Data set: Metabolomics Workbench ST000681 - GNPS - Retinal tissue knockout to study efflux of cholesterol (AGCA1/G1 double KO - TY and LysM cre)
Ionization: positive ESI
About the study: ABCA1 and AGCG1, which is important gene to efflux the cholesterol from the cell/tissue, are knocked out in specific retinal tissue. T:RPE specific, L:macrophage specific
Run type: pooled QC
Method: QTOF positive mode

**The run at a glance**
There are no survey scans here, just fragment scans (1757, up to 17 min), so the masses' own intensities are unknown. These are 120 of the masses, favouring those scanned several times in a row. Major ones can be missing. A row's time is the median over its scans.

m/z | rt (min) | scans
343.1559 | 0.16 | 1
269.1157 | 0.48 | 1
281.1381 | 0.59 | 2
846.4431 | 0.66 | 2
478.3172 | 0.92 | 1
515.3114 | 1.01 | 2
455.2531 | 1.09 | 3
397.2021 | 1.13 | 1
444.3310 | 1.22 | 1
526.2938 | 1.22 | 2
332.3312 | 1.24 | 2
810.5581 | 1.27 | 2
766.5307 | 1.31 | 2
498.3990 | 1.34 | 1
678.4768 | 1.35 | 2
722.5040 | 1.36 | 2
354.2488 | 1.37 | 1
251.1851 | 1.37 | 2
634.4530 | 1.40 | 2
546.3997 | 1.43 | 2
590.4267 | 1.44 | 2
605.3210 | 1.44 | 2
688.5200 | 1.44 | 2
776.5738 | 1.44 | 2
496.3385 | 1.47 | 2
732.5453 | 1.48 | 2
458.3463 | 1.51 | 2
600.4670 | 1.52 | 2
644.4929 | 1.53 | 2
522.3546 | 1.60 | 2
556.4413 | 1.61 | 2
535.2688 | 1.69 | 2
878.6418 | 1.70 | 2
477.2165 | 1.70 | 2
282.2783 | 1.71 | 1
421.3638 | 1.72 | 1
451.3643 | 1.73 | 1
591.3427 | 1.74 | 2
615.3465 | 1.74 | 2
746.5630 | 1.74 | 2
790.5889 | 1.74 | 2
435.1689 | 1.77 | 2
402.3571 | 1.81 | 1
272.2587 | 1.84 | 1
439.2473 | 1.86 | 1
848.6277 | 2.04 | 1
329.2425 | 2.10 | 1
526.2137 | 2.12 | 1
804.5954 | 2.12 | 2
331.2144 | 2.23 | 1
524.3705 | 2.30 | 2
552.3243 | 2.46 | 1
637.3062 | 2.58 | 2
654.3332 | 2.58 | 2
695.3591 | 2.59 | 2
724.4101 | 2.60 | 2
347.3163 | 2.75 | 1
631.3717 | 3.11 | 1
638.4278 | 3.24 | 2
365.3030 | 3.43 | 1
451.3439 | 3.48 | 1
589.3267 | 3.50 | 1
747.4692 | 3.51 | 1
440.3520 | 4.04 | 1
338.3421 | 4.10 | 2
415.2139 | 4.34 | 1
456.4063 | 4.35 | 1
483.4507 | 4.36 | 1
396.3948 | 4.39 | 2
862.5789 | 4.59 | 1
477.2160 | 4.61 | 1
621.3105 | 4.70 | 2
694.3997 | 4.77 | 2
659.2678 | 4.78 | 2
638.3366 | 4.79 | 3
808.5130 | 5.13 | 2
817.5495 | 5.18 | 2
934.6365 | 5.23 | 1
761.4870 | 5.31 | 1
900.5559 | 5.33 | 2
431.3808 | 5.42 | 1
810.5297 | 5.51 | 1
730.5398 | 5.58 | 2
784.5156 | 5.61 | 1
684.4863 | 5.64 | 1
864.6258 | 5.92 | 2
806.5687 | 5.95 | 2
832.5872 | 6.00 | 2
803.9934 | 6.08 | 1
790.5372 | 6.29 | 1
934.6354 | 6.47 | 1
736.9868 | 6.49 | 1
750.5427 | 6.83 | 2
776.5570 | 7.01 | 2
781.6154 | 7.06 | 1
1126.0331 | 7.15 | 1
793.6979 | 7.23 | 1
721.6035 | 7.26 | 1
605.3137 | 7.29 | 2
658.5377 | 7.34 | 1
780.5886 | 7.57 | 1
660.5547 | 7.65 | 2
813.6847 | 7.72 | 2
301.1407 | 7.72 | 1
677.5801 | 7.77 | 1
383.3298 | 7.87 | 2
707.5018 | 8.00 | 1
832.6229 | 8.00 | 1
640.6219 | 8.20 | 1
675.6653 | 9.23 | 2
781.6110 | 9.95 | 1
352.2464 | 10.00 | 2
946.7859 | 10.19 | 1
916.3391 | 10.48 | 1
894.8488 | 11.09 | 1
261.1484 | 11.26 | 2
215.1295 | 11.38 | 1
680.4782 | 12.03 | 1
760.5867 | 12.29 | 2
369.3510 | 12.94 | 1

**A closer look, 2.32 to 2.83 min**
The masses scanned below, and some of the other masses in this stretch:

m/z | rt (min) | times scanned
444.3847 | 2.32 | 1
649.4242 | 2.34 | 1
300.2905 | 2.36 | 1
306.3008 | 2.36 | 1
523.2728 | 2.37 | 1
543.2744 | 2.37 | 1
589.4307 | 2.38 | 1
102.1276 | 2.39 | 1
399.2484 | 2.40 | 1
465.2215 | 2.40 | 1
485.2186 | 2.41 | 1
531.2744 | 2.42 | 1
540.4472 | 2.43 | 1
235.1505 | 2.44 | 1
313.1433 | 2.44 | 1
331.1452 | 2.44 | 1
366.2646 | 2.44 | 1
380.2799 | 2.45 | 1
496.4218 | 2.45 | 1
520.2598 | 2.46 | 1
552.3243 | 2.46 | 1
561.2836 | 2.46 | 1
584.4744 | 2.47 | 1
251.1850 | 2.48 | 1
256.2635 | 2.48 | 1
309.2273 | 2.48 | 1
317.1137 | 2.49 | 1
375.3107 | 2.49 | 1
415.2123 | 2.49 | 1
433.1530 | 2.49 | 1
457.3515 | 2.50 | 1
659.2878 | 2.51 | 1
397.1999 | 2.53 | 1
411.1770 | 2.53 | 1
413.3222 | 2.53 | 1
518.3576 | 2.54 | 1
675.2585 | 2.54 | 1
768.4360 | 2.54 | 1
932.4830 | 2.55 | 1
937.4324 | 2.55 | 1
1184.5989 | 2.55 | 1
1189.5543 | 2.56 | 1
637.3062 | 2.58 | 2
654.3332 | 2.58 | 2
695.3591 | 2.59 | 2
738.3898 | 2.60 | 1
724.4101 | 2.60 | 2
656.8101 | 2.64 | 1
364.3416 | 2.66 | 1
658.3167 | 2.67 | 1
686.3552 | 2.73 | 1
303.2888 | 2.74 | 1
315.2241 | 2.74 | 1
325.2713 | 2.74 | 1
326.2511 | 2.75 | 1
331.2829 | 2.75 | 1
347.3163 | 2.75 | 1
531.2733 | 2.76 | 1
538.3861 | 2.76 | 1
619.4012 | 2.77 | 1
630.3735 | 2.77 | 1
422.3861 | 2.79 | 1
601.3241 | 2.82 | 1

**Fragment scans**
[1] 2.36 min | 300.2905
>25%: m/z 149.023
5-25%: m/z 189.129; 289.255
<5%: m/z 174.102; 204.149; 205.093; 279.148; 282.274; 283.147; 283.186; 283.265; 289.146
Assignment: Ion formula probably C18H38NO2+. Much of the strong signal is not assigned to this ion.

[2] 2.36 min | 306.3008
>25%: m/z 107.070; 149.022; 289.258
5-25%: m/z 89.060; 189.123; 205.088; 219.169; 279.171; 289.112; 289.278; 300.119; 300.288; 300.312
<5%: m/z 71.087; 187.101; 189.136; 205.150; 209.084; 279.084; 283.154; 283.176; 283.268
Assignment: Composition C17H40NO3+; not identified further. This scan alone may not settle the call.

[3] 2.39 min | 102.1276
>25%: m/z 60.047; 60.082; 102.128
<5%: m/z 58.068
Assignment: Ion formula probably C6H16N+. Much of the strong signal is not assigned to this ion.

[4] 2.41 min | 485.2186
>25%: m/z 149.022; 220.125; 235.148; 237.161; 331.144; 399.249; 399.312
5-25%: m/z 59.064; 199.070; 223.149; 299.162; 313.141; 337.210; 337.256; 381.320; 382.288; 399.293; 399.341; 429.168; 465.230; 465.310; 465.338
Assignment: Not annotated.

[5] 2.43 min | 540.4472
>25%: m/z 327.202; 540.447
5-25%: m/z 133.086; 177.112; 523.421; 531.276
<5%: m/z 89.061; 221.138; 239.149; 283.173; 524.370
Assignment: Mass differences fit NH3 to 523.421. C28H62NO8+; most likely C28H58O8 as [M+NH4]+. No structure assigned.
Possible structures for C28H58O8 [M+NH4]+ (probability):
  CCCCCCCCCCCCCCOCCOCCOCCOCCOCCOCCOCCO 26%
  CCCCCCCCCCCCC(C)OCCOCCOCCOCCOCCOCCOCCO (in silico) 6%
  not listed 68%

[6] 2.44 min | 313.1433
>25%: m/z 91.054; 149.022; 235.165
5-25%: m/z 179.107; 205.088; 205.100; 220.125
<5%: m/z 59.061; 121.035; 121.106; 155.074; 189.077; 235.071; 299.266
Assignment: [M+H]+ of C19H20O4; a weak lead is Benzyl butyl phthalate, CCCCOC(=O)c1ccccc1C(=O)OCc1ccccc1 or something close to it. This scan alone may not settle the call.
Possible structures for C19H20O4 [M+H]+ (probability):
  Benzyl butyl phthalate, CCCCOC(=O)c1ccccc1C(=O)OCc1ccccc1 46%
  Neopentyl glycol dibenzoate, CC(C)(COC(=O)c1ccccc1)COC(=O)c1ccccc1 9%
  not listed 45%

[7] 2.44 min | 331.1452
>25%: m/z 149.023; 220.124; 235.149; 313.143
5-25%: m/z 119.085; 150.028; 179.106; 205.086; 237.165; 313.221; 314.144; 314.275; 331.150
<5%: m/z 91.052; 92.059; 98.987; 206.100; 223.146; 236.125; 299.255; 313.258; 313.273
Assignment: By mass alone: 119.085 C9H11+. Formula candidates: C18H20FN2O3+ 0.25.

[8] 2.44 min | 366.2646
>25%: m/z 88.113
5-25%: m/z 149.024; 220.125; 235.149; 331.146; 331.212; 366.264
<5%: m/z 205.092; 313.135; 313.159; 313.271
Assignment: Ion formula probably C21H36NO4+. May be an in-source fragment.

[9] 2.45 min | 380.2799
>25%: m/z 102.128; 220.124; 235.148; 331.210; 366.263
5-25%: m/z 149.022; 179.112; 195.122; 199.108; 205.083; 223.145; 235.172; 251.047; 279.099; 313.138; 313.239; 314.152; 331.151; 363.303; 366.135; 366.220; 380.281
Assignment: Ion formula probably C22H38NO4+.

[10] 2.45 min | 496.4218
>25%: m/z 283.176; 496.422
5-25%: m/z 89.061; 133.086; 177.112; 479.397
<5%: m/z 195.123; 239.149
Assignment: Composition C26H58NO7+; not identified further. Class: Organooxygen compounds.

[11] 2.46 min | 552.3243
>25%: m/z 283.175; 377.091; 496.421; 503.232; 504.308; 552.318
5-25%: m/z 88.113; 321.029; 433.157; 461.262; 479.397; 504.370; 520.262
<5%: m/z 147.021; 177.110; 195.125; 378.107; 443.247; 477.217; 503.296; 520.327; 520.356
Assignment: Mass differences fit C3H9NO2 to 461.262. By mass alone: 88.113 C5H14N+.

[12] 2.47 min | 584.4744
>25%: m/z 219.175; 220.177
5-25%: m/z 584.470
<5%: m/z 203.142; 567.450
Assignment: Ion formula probably C30H66NO9+. This scan alone may not settle the call.
Possible structures for C30H62O9 [M+NH4]+ (probability):
  CCCCCCCCCCCCCCOCCOCCOCCOCCOCCOCCOCCOCCO 26%
  CCCCCCCCCCCCC(C)OCCOCCOCCOCCOCCOCCOCCOCCO (in silico) 3%
  not listed 71%

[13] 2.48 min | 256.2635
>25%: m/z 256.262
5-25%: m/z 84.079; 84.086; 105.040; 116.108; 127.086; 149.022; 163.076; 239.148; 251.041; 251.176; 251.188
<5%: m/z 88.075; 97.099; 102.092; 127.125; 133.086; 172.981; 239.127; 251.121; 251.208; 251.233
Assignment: Ion formula probably C16H34NO+.

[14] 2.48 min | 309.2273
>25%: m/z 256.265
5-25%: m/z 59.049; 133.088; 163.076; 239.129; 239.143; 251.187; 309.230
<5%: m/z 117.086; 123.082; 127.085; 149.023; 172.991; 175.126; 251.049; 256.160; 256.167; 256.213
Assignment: Ion formula probably C15H33O6+. This spectrum alone may not be enough to confirm it. Much of the strong signal is not assigned to this ion.

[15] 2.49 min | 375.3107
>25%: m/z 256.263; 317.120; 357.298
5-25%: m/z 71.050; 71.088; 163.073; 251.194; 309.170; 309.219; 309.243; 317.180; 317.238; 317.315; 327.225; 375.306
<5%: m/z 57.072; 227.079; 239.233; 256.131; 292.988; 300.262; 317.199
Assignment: Mass differences fit H2O to 357.298. Ion formula probably C21H43O5+.

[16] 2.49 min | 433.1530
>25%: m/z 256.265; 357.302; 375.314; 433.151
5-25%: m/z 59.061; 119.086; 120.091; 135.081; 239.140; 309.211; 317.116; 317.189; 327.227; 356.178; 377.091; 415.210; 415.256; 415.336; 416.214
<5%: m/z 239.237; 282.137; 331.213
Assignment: By mass alone: 135.081 C9H11O+, 119.086 C9H11+, 59.061 C2H7N2+.

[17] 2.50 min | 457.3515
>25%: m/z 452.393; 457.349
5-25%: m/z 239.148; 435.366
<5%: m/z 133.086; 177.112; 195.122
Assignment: C24H50NaO6+; most likely C24H50O6 as [M+Na]+. No structure assigned.

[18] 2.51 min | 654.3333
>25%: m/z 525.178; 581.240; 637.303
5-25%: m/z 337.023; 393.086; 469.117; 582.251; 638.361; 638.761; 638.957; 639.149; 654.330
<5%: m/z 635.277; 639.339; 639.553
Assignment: Tentatively CC(C)(C)c1ccc(OP2(=O)OCC3(CO2)COP(=O)(Oc2ccc(C(C)(C)C)cc2C(C)(C)C)OC3)c(C(C)(C)C)c1 (C33H50O8P2, [M+NH4]+).
Possible structures for C33H50O8P2 [M+NH4]+ (probability):
  CC(C)(C)c1ccc(OP2(=O)OCC3(CO2)COP(=O)(Oc2ccc(C(C)(C)C)cc2C(C)(C)C)OC3)c(C(C)(C)C)c1 53%
  not listed 47%

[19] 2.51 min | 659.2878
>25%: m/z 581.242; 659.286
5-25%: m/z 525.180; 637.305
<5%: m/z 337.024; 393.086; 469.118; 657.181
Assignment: Comes out with scan 18, and together they fit one molecule, C33H50O8P2, as [M+NH4]+ there and [M+Na]+ here. So this ion is probably C33H50NaO8P2+.
Possible structures for C33H50O8P2 [M+Na]+ (probability):
  CC(C)(C)c1ccc(OP2(=O)OCC3(CO2)COP(=O)(Oc2ccc(C(C)(C)C)cc2C(C)(C)C)OC3)c(C(C)(C)C)c1 48%
  not listed 52%

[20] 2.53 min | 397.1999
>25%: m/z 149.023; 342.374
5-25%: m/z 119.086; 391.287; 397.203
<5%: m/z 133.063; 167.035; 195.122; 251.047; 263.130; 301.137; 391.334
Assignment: Ion formula probably C24H29O5+. This spectrum alone may not be enough to confirm it. Much of the strong signal is not assigned to this ion.

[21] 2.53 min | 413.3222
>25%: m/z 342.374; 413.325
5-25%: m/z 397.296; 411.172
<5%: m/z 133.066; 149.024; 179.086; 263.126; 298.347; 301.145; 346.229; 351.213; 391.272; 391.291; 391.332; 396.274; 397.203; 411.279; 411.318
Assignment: Ion formula probably C22H46NaO5+. Another ion of the same compound would help confirm this.

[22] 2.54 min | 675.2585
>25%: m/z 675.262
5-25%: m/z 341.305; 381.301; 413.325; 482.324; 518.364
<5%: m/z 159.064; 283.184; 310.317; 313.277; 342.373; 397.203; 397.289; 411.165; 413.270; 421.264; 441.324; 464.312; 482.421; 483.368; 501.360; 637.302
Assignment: Comes out with scan 18, and the two masses fit one molecule, C33H50O8P2, as [M+NH4]+ there and [M+K]+ here. That would make the ion C33H50KO8P2+.

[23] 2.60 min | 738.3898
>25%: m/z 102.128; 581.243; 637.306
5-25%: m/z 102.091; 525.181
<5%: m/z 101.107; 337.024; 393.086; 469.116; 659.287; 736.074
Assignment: By mass alone: 102.128 C6H16N+. Formula candidates: C34H60NO16+ 0.18.

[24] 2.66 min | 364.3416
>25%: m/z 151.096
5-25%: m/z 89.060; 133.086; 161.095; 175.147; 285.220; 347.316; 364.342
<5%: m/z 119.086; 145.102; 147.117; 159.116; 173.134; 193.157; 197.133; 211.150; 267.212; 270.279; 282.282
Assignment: Mass differences fit NH3 to 347.316. [M+NH4]+ of C20H42O4; a weak lead is 2-[2-(2-tetradecoxyethoxy)ethoxy]ethanol, CCCCCCCCCCCCCCOCCOCCOCCO or something close to it. This scan alone may not settle the call.

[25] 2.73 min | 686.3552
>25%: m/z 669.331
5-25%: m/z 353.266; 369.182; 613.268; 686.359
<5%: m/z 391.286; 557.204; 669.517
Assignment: Mass differences fit NH3 to 669.331. Formula candidates: C43H48N3O5+ 0.12; C39H52F3NO4P+ 0.09.

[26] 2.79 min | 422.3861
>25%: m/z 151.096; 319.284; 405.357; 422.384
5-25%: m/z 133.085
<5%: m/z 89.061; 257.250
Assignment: C23H52NO5+; most likely C23H48O5 as [M+NH4]+. No structure assigned. Class: Organooxygen compounds.

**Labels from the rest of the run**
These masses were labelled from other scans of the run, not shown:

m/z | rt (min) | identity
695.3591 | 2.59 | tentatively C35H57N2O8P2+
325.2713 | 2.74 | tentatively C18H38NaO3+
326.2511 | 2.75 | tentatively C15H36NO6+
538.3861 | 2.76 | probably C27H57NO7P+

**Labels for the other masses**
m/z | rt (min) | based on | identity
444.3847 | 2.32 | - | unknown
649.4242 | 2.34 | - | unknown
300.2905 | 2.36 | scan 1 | tentatively C18H38NO2+ (the spectrum may be mixed)
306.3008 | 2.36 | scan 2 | probably C17H40NO3+
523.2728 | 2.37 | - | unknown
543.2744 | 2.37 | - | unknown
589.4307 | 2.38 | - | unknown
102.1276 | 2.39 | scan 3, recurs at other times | tentatively C6H16N+ (the spectrum may be mixed) (perhaps background, or a peak's tail)
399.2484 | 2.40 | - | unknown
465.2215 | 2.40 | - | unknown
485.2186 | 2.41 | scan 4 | unknown
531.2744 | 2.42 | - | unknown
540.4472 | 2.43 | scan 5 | probably C28H58O8 [M+NH4]+, in a PEG-type series, so probably a contaminant
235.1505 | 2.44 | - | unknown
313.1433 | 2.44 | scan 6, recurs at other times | tentatively Benzyl butyl phthalate or an isomer, C19H20O4 [M+H]+, usually a lab contaminant (perhaps background, or a peak's tail)
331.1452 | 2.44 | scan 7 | unknown
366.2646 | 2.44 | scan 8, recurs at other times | tentatively C21H36NO4+ (perhaps background, or a peak's tail)
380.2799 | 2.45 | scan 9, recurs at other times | tentatively C22H38NO4+ (perhaps background, or a peak's tail)
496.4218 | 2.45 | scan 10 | C26H58NO7+, in a PEG-type series, so probably a contaminant
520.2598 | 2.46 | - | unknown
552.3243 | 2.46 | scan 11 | unknown
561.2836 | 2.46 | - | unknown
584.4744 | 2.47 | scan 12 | tentatively C30H66NO9+, in a PEG-type series, so probably a contaminant
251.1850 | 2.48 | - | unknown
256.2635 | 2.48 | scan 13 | tentatively C16H34NO+
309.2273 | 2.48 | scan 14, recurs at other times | tentatively C15H33O6+ (the spectrum may be mixed) (perhaps background, or a peak's tail)
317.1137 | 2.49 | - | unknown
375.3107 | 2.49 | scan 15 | tentatively C21H43O5+
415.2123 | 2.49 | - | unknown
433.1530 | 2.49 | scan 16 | unknown
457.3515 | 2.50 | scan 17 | probably C24H50O6 [M+Na]+
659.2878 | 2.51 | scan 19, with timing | probably [M+Na]+ of the molecule that gives 654.3332 (C33H50O8P2), usually a lab contaminant
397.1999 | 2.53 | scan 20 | tentatively C24H29O5+ (the spectrum may be mixed)
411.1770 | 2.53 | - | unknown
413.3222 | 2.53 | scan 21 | tentatively C22H46NaO5+
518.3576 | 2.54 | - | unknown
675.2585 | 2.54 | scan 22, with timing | probably [M+K]+ of the molecule that gives 654.3332 (C33H50O8P2), usually a lab contaminant
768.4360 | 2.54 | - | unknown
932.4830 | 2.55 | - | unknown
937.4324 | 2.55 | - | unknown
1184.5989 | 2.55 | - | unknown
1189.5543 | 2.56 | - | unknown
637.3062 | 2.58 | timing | probably [M+H]+ of the molecule that gives 654.3332 (C33H50O8P2), usually a lab contaminant
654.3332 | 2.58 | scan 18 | tentatively CC(C)(C)c1ccc(OP2(=O)OCC3(CO2)COP(=O)(Oc2ccc(C(C)(C)C)cc2C(C)(C)C)OC3)c(C(C)(C)C)c1, C33H50O8P2 [M+NH4]+, usually a lab contaminant
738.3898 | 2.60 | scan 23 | unknown
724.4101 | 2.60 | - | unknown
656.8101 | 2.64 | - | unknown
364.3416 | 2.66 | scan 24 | tentatively 2-[2-(2-tetradecoxyethoxy)ethoxy]ethanol or an isomer, C20H42O4 [M+NH4]+, usually a lab contaminant
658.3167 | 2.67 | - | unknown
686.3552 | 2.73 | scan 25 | unknown
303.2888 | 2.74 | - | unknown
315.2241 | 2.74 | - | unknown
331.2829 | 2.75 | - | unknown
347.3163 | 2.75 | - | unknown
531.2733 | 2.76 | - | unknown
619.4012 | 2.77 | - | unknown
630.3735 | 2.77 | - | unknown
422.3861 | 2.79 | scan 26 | probably C23H48O5 [M+NH4]+
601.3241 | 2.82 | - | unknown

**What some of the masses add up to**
- At 2.58 min, 4 masses probably come from one molecule, tentatively CC(C)(C)c1ccc(OP2(=O)OCC3(CO2)COP(=O)(Oc2ccc(C(C)(C)C)cc2C(C)(C)C)OC3)c(C(C)(C)C)c1 (C33H50O8P2), usually a lab contaminant: 654.3332 [M+NH4]+, 637.3062 [M+H]+, 659.2878 [M+Na]+ and 675.2585 [M+K]+.